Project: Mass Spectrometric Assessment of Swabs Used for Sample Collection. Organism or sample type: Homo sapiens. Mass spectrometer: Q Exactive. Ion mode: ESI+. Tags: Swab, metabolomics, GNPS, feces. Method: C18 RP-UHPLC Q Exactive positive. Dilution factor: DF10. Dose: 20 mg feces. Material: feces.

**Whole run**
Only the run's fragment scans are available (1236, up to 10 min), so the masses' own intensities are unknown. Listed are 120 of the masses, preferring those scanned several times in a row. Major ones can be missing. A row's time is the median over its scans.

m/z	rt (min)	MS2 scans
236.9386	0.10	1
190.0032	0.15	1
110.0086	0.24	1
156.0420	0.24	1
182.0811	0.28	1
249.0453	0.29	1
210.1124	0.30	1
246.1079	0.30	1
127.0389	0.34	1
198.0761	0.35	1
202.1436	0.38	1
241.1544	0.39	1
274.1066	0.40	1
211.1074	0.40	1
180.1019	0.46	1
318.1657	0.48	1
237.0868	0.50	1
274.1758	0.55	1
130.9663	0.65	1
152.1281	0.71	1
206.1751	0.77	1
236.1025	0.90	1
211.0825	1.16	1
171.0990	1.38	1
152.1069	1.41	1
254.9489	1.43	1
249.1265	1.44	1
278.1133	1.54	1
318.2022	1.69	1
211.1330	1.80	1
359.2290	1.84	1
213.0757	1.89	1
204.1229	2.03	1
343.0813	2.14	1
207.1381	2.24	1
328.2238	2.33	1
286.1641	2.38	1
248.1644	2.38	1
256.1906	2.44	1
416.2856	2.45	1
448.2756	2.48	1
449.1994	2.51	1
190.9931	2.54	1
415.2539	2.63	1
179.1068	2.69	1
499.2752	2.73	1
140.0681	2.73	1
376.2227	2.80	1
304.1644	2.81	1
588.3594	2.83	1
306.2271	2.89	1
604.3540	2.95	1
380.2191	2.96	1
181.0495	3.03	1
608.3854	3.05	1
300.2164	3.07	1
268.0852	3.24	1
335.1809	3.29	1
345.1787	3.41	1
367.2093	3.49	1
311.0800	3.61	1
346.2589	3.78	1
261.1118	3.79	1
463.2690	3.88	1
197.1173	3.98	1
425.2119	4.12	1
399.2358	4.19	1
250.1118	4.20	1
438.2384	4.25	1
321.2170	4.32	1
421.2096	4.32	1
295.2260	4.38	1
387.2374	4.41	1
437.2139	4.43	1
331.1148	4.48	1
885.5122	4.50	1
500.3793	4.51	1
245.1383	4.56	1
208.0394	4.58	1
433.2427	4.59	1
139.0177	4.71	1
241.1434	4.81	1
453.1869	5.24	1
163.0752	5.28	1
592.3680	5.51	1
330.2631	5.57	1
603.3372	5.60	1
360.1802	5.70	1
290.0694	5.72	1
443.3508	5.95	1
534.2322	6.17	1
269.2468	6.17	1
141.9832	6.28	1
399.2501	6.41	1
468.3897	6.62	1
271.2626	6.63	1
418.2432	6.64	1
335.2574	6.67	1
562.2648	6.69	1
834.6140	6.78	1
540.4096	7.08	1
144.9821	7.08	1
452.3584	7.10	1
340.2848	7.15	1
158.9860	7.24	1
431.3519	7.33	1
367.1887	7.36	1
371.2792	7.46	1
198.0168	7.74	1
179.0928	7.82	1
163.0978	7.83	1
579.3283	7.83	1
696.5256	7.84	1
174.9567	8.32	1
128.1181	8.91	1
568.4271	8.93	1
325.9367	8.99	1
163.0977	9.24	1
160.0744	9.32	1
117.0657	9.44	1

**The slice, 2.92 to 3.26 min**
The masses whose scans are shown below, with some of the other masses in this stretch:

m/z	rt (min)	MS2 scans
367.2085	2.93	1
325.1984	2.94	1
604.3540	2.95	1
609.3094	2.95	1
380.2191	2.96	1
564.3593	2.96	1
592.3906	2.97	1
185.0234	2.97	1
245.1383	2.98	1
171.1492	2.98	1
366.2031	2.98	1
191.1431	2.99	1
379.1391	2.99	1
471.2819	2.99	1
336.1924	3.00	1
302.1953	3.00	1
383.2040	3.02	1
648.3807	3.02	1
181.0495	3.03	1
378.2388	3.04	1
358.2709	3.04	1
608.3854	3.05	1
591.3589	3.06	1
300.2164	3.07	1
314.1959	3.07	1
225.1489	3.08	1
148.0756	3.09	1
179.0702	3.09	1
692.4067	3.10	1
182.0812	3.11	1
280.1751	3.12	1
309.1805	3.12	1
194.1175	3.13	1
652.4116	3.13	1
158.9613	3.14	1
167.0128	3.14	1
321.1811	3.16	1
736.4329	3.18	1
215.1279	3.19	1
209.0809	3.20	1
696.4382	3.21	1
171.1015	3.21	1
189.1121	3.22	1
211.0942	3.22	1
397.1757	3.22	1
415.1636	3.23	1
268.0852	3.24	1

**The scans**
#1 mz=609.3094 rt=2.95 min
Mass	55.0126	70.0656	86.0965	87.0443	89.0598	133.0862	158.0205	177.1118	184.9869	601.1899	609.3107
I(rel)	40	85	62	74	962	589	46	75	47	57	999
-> Ion formula probably C26H50NaO14+. Another ion of the same compound would help confirm this. Confidence 0.73.
Peak assignments: 87.0443 C4H7O2+ | 89.0598 C4H9O2+ | 133.0862 C6H13O3+ | 177.1118 C8H17O4+ | 609.3107 precursor

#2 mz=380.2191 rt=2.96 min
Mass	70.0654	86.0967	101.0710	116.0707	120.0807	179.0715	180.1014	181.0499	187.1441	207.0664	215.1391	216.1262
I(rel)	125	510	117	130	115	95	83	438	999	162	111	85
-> Tentatively Thr-Ile-Phe, CCC(C)C(NC(=O)C(N)C(C)O)C(=O)NC(Cc1ccccc1)C(=O)O or a related isomer (C19H29N3O5, [M+H]+). Confidence 0.51. Likely class: Polypeptides.
Peak assignments: 70.0654 C4H8N+ | 86.0967 C5H12N+ | 101.0710 C4H9N2O+ | 116.0707 C5H10NO2+ | 120.0807 C8H10N+ | 180.1014 C10H14NO2+ | 181.0499 C9H9O4+ loss of C10H21N3O | 187.1441 C9H19N2O2+ loss of C10H11NO3 | 207.0664 C11H11O4+ loss of C8H19N3O | 215.1391 C10H19N2O3+ loss of C9H11NO2

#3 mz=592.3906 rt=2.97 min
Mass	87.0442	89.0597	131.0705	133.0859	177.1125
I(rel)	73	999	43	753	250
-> C26H58NO13+; most likely C26H54O13 as [M+NH4]+. No structure assigned. Confidence 0.82. Likely class: Organooxygen compounds.
Peak assignments: 87.0442 C4H7O2+ | 89.0597 C4H9O2+ | 131.0705 C6H11O3+ | 133.0859 C6H13O3+ | 177.1125 C8H17O4+
Candidates for C26H54O13 [M+NH4]+, with the chance of each: 16% CCOCCOCCOCCOCCOCCOCCOCCOCCOCCOCCOCCOCCO | 9% OCCOCCOCCOCCOCCOCCCCOCCOCCOCCOCCOCCOCCO | 75% none of these

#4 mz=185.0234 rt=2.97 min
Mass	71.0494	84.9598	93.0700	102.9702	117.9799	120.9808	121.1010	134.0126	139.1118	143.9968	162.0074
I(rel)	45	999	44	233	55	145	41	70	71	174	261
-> Reads as calcium adduct ion (CaC5H9N2O3+). Confidence 0.93.

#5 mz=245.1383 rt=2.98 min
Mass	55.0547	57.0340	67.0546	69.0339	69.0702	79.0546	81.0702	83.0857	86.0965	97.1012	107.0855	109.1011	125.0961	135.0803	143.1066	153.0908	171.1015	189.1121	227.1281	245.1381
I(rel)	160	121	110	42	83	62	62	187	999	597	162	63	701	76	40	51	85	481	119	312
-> Neutral losses: H2O to 227.1281, C6H10O5 to 83.0857. Fragments with one fitting formula: 109.1011 C8H13+, 107.0855 C8H11+, 97.1012 C7H13+, 86.0965 C5H12N+, 83.0857 C6H11+, 81.0702 C6H9+, 79.0546 C6H7+, 69.0702 C5H9+, 67.0546 C5H7+, 57.0340 C3H5O+, 55.0547 C4H7+. Often a marker: 86.0965 (leucine or isoleucine immonium); isomers are possible. No confident formula. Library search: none.

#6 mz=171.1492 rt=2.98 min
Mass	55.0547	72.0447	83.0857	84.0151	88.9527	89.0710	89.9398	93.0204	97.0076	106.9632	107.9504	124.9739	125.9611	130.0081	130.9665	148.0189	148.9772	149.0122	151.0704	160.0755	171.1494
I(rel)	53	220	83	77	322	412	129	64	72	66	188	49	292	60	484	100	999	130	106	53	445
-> Ion formula probably C9H19N2O+. Some main peaks are unassigned, so the spectrum may be mixed.

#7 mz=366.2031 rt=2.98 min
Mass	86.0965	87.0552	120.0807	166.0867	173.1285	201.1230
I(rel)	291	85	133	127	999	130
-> Tentatively Ser-Leu-Phe, CC(C)CC(NC(=O)C(N)CO)C(=O)NC(Cc1ccccc1)C(=O)O or a related isomer (C18H27N3O5, [M+H]+). Confidence 0.53. Likely class: Polypeptides.
Peak assignments: 86.0965 C5H12N+ | 87.0552 C3H7N2O+ | 120.0807 C8H10N+ | 166.0867 C9H12NO2+ | 173.1285 C8H17N2O2+ loss of C10H11NO3 | 201.1230 C9H17N2O3+ loss of C9H11NO2
Candidates for C18H27N3O5 [M+H]+, with the chance of each: 26% Ser-Leu-Phe, CC(C)CC(NC(=O)C(N)CO)C(=O)NC(Cc1ccccc1)C(=O)O | 7% Ser-Ile-Phe, CCC(C)C(NC(=O)C(N)CO)C(=O)NC(Cc1ccccc1)C(=O)O | 67% none of these

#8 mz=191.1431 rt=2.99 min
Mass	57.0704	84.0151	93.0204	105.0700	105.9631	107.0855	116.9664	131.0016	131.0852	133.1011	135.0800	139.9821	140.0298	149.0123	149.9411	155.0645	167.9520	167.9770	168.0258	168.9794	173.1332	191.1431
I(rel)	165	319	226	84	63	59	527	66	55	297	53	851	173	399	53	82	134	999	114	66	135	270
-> Ion formula probably C13H19O+. Some main peaks are unassigned, so the spectrum may be mixed.

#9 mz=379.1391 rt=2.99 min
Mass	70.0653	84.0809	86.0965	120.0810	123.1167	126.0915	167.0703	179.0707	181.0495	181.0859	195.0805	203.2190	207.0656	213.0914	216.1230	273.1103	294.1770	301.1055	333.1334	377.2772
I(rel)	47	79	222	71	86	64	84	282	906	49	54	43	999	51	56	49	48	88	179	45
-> Neutral losses: CH2O2 to 333.1334. Fragments with one fitting formula: 123.1167 C9H15+, 120.0810 C8H10N+, 86.0965 C5H12N+, 84.0809 C5H10N+. Often a marker: 86.0965 (leucine or isoleucine immonium); isomers are possible. Candidate ion formulas, none certain: C20H19N4O4+ 0.36. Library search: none.

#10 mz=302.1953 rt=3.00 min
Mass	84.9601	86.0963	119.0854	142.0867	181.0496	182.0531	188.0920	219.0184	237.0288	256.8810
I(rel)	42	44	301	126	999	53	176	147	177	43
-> Ion formula C15H28NO5+; adduct and structure open. A better scan would help confirm this. Some main peaks are unassigned, so the spectrum may be mixed.

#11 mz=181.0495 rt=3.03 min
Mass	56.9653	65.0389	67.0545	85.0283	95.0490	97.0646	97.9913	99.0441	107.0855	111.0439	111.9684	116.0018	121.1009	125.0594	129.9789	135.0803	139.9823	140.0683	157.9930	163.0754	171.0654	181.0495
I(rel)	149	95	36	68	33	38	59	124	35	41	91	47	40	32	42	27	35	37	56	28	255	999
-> Ion formula C9H9O4+; adduct and structure open.

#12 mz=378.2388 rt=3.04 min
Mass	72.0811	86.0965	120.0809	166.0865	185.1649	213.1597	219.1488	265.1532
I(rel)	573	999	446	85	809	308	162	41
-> C20H32N3O4+; most likely C20H31N3O4 as [M+H]+. No structure assigned. Confidence 0.99. Likely class: Polypeptides.
Peak assignments: 72.0811 C4H10N+ | 86.0965 C5H12N+ | 120.0809 C8H10N+ | 166.0865 C9H12NO2+ | 185.1649 C10H21N2O+ loss of C10H11NO3 | 213.1597 C11H21N2O2+ loss of C9H11NO2 | 219.1488 C13H19N2O+ loss of C7H13NO3 | 265.1532 C14H21N2O3+ loss of C6H11NO
Candidates for C20H31N3O4 [M+H]+, with the chance of each: 19% Val-Leu-Phe, CC(C)CC(NC(=O)C(N)C(C)C)C(=O)NC(Cc1ccccc1)C(=O)O | 8% Val-Ile-Phe, CCC(C)C(NC(=O)C(N)C(C)C)C(=O)NC(Cc1ccccc1)C(=O)O | 73% none of these

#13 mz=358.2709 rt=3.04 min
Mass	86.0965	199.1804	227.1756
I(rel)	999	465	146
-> C18H36N3O4+; most likely C18H35N3O4 as [M+H]+. No structure assigned. Confidence 0.98.
Peak assignments: 86.0965 C5H12N+ | 199.1804 C11H23N2O+ loss of C7H13NO3 | 227.1756 C12H23N2O2+ loss of C6H13NO2
Candidates for C18H35N3O4 [M+H]+, with the chance of each: 15% Leu-leu-leu, CC(C)CC(N)C(=O)NC(CC(C)C)C(=O)NC(CC(C)C)C(=O)O | 4% Ile-Ile-Ile, CCC(C)C(N)C(=O)NC(C(=O)NC(C(=O)O)C(C)CC)C(C)CC | 81% none of these

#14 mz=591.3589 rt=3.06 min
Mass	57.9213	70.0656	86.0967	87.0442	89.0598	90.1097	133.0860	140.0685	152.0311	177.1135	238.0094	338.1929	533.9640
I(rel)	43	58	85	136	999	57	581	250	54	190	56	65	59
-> Likely HO-PEG13-OH, OCCOCCOCCOCCOCCOCCOCCOCCOCCOCCOCCOCCOCCO or a close isomer (C26H54O14, [M+H]+). Confidence 0.80. Likely class: Organooxygen compounds.
Peak assignments: 87.0442 C4H7O2+ | 89.0598 C4H9O2+ | 133.0860 C6H13O3+
Candidates for C26H54O14 [M+H]+, with the chance of each: 47% HO-PEG13-OH, OCCOCCOCCOCCOCCOCCOCCOCCOCCOCCOCCOCCOCCO | 53% none of these

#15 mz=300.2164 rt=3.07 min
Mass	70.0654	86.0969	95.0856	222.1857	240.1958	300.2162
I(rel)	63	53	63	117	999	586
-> C16H30NO4+; most likely C16H29NO4 as [M+H]+. No structure assigned. Confidence 0.86.
Peak assignments: 70.0654 C4H8N+ | 86.0969 C5H12N+ | 95.0856 C7H11+ | 222.1857 C14H24NO+ loss of C2H6O3 | 240.1958 C14H26NO2+ loss of C2H4O2 | 300.2162 precursor
Candidates for C16H29NO4 [M+H]+, with the chance of each: 14% CC(=O)OC1CCC(CCCCCCCC(=O)O)NC1C (in silico) | 10% CCCCCC=CCCCNC(C(=O)O)C(C)OC(C)=O | 3% 10-methoxy-10-oxo-9-piperidin-1-yldecanoic acid, COC(=O)C(CCCCCCCC(=O)O)N1CCCCC1 | 73% none of these

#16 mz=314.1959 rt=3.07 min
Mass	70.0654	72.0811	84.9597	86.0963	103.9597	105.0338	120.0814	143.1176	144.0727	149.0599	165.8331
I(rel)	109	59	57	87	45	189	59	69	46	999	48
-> C16H28NO5+; most likely C16H24O5 as [M+NH4]+. No structure assigned. Confidence 0.77. Likely class: Benzene and substituted derivatives.
Peak assignments: 105.0338 C7H5O+ | 149.0599 C9H9O2+
Candidates for C16H24O5 [M+NH4]+, with the chance of each: 23% 2-[2-(2-propan-2-yloxyethoxy)ethoxy]ethyl benzoate, CC(C)OCCOCCOCCOC(=O)c1ccccc1 | 11% 2-[2-(2-propoxyethoxy)ethoxy]ethyl benzoate, CCCOCCOCCOCCOC(=O)c1ccccc1 (in silico) | 66% none of these

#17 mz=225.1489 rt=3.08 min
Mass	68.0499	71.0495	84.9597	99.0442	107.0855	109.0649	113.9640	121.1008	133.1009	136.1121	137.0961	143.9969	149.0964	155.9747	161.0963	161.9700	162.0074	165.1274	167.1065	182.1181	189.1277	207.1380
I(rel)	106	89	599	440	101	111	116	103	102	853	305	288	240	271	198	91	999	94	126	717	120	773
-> Ion formula probably C13H21O3+. Some main peaks are unassigned, so the spectrum may be mixed.

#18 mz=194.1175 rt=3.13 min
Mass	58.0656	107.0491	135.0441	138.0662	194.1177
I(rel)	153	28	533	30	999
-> Tentatively (4-carboxyphenyl)methyl-trimethylazanium, C[N+](C)(C)Cc1ccc(C(=O)O)cc1 or a related isomer (C11H16NO2, [M]+). Confidence 0.52.
Peak assignments: 58.0656 C3H8N+ loss of C8H8O2 | 107.0491 C7H7O+ loss of C4H9NO | 135.0441 C8H7O2+ loss of C3H9N | 194.1177 precursor
Candidates for C11H16NO2 [M]+, with the chance of each: 48% (4-carboxyphenyl)methyl-trimethylazanium, C[N+](C)(C)Cc1ccc(C(=O)O)cc1 | 6% (3-carboxyphenyl)methyl-trimethylazanium, C[N+](C)(C)Cc1cccc(C(=O)O)c1 | 46% none of these

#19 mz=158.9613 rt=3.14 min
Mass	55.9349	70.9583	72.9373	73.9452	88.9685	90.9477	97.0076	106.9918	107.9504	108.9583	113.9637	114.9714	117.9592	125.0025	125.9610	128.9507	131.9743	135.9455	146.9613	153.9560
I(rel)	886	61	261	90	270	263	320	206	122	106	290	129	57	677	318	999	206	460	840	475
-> Likely salt cluster ion. Confidence 0.80.

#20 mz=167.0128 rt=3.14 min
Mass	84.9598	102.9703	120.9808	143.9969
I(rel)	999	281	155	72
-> Likely inorganic or metal-containing ion. Confidence 0.80.

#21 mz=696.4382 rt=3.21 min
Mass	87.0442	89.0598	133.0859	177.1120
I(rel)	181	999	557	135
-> [M+NH4]+ of C30H62O16, probably HO-PEG15-OH, OCCOCCOCCOCCOCCOCCOCCOCCOCCOCCOCCOCCOCCOCCOCCO. Confidence 0.74. Likely class: Organooxygen compounds.
Peak assignments: 87.0442 C4H7O2+ | 89.0598 C4H9O2+ (*CCOCCO) | 133.0859 C6H13O3+ (*CCOCCOCCO) | 177.1120 C8H17O4+ (*CCOCCOCCOCCO)
Candidates for C30H62O16 [M+NH4]+, with the chance of each: 74% HO-PEG15-OH, OCCOCCOCCOCCOCCOCCOCCOCCOCCOCCOCCOCCOCCOCCOCCO | 26% none of these

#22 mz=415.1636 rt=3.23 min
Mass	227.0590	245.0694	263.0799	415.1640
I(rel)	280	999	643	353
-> Candidate ion formulas, none certain: C17H27N4O6S+ 0.10. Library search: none.

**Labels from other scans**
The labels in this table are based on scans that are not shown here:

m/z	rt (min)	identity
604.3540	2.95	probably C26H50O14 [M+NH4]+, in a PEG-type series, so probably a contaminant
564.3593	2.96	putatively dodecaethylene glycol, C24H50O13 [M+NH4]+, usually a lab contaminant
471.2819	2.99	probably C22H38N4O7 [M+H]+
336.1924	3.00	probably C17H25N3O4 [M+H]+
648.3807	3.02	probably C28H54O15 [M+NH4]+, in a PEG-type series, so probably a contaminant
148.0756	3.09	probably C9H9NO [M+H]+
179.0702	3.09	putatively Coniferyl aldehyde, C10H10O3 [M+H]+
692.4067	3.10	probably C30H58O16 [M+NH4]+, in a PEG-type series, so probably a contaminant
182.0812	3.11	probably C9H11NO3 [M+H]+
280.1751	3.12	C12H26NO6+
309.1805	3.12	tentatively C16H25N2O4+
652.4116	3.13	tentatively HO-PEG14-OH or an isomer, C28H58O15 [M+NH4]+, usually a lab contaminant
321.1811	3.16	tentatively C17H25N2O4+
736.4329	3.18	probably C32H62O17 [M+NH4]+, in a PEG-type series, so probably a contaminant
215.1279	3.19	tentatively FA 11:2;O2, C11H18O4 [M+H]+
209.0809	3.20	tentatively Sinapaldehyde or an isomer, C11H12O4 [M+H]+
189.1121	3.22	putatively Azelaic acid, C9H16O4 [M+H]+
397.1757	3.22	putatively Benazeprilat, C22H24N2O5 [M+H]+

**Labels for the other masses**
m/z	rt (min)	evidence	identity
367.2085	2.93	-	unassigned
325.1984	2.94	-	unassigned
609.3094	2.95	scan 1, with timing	probably [M+Na]+ of the molecule that gives 604.3540 (C26H50O14), in a PEG-type series, so probably a contaminant
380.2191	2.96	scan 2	tentatively Thr-Ile-Phe or an isomer, C19H29N3O5 [M+H]+
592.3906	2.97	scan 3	probably C26H54O13 [M+NH4]+, in a PEG-type series, so probably a contaminant
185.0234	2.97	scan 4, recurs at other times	probably a calcium adduct ion (perhaps background, or a peak's tail)
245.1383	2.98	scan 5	unassigned
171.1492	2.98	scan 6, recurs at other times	tentatively C9H19N2O+ (the spectrum may be mixed) (perhaps background, or a peak's tail)
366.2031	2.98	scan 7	tentatively Ser-Leu-Phe or an isomer, C18H27N3O5 [M+H]+
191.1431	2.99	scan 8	tentatively C13H19O+ (the spectrum may be mixed)
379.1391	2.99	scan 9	unassigned
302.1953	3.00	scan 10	probably C15H28NO5+ (the spectrum may be mixed)
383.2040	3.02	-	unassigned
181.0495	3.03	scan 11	probably C9H9O4+
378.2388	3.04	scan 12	probably C20H31N3O4 [M+H]+
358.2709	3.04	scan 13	probably C18H35N3O4 [M+H]+
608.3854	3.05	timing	probably [M+NH4]+ of the molecule that gives 591.3589 (likely HO-PEG13-OH or an isomer), usually a lab contaminant
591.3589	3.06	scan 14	likely HO-PEG13-OH or an isomer, C26H54O14 [M+H]+, usually a lab contaminant
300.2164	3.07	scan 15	probably C16H29NO4 [M+H]+
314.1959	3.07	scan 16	probably C16H24O5 [M+NH4]+
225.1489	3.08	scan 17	tentatively C13H21O3+ (the spectrum may be mixed)
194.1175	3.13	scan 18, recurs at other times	tentatively (4-carboxyphenyl)methyl-trimethylazanium or an isomer, C11H16NO2 [M]+, usually a lab contaminant (perhaps background, or a peak's tail)
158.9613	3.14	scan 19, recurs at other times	probably a salt cluster ion (perhaps background, or a peak's tail)
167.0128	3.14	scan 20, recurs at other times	probably an inorganic or metal-containing ion (perhaps background, or a peak's tail)
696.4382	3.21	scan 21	likely HO-PEG15-OH, C30H62O16 [M+NH4]+, usually a lab contaminant
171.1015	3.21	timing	probably [M+H-H2O]+ of the molecule that gives 189.1121 (putatively Azelaic acid)
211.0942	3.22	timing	probably [M+Na]+ of the molecule that gives 189.1121 (putatively Azelaic acid)
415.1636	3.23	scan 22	unassigned
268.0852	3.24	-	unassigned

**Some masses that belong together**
- At 2.95 min, 2 masses probably come from one molecule, C26H50O14, in a PEG-type series, so probably a contaminant: 604.3540 [M+NH4]+ and 609.3094 [M+Na]+.
- At 3.06 min, 2 masses probably come from one molecule, likely HO-PEG13-OH or an isomer (C26H54O14), usually a lab contaminant: 591.3589 [M+H]+ and 608.3854 [M+NH4]+.
- At 3.22 min, 3 masses probably come from one molecule, putatively Azelaic acid (C9H16O4): 189.1121 [M+H]+, 211.0942 [M+Na]+ and 171.1015 [M+H-H2O]+.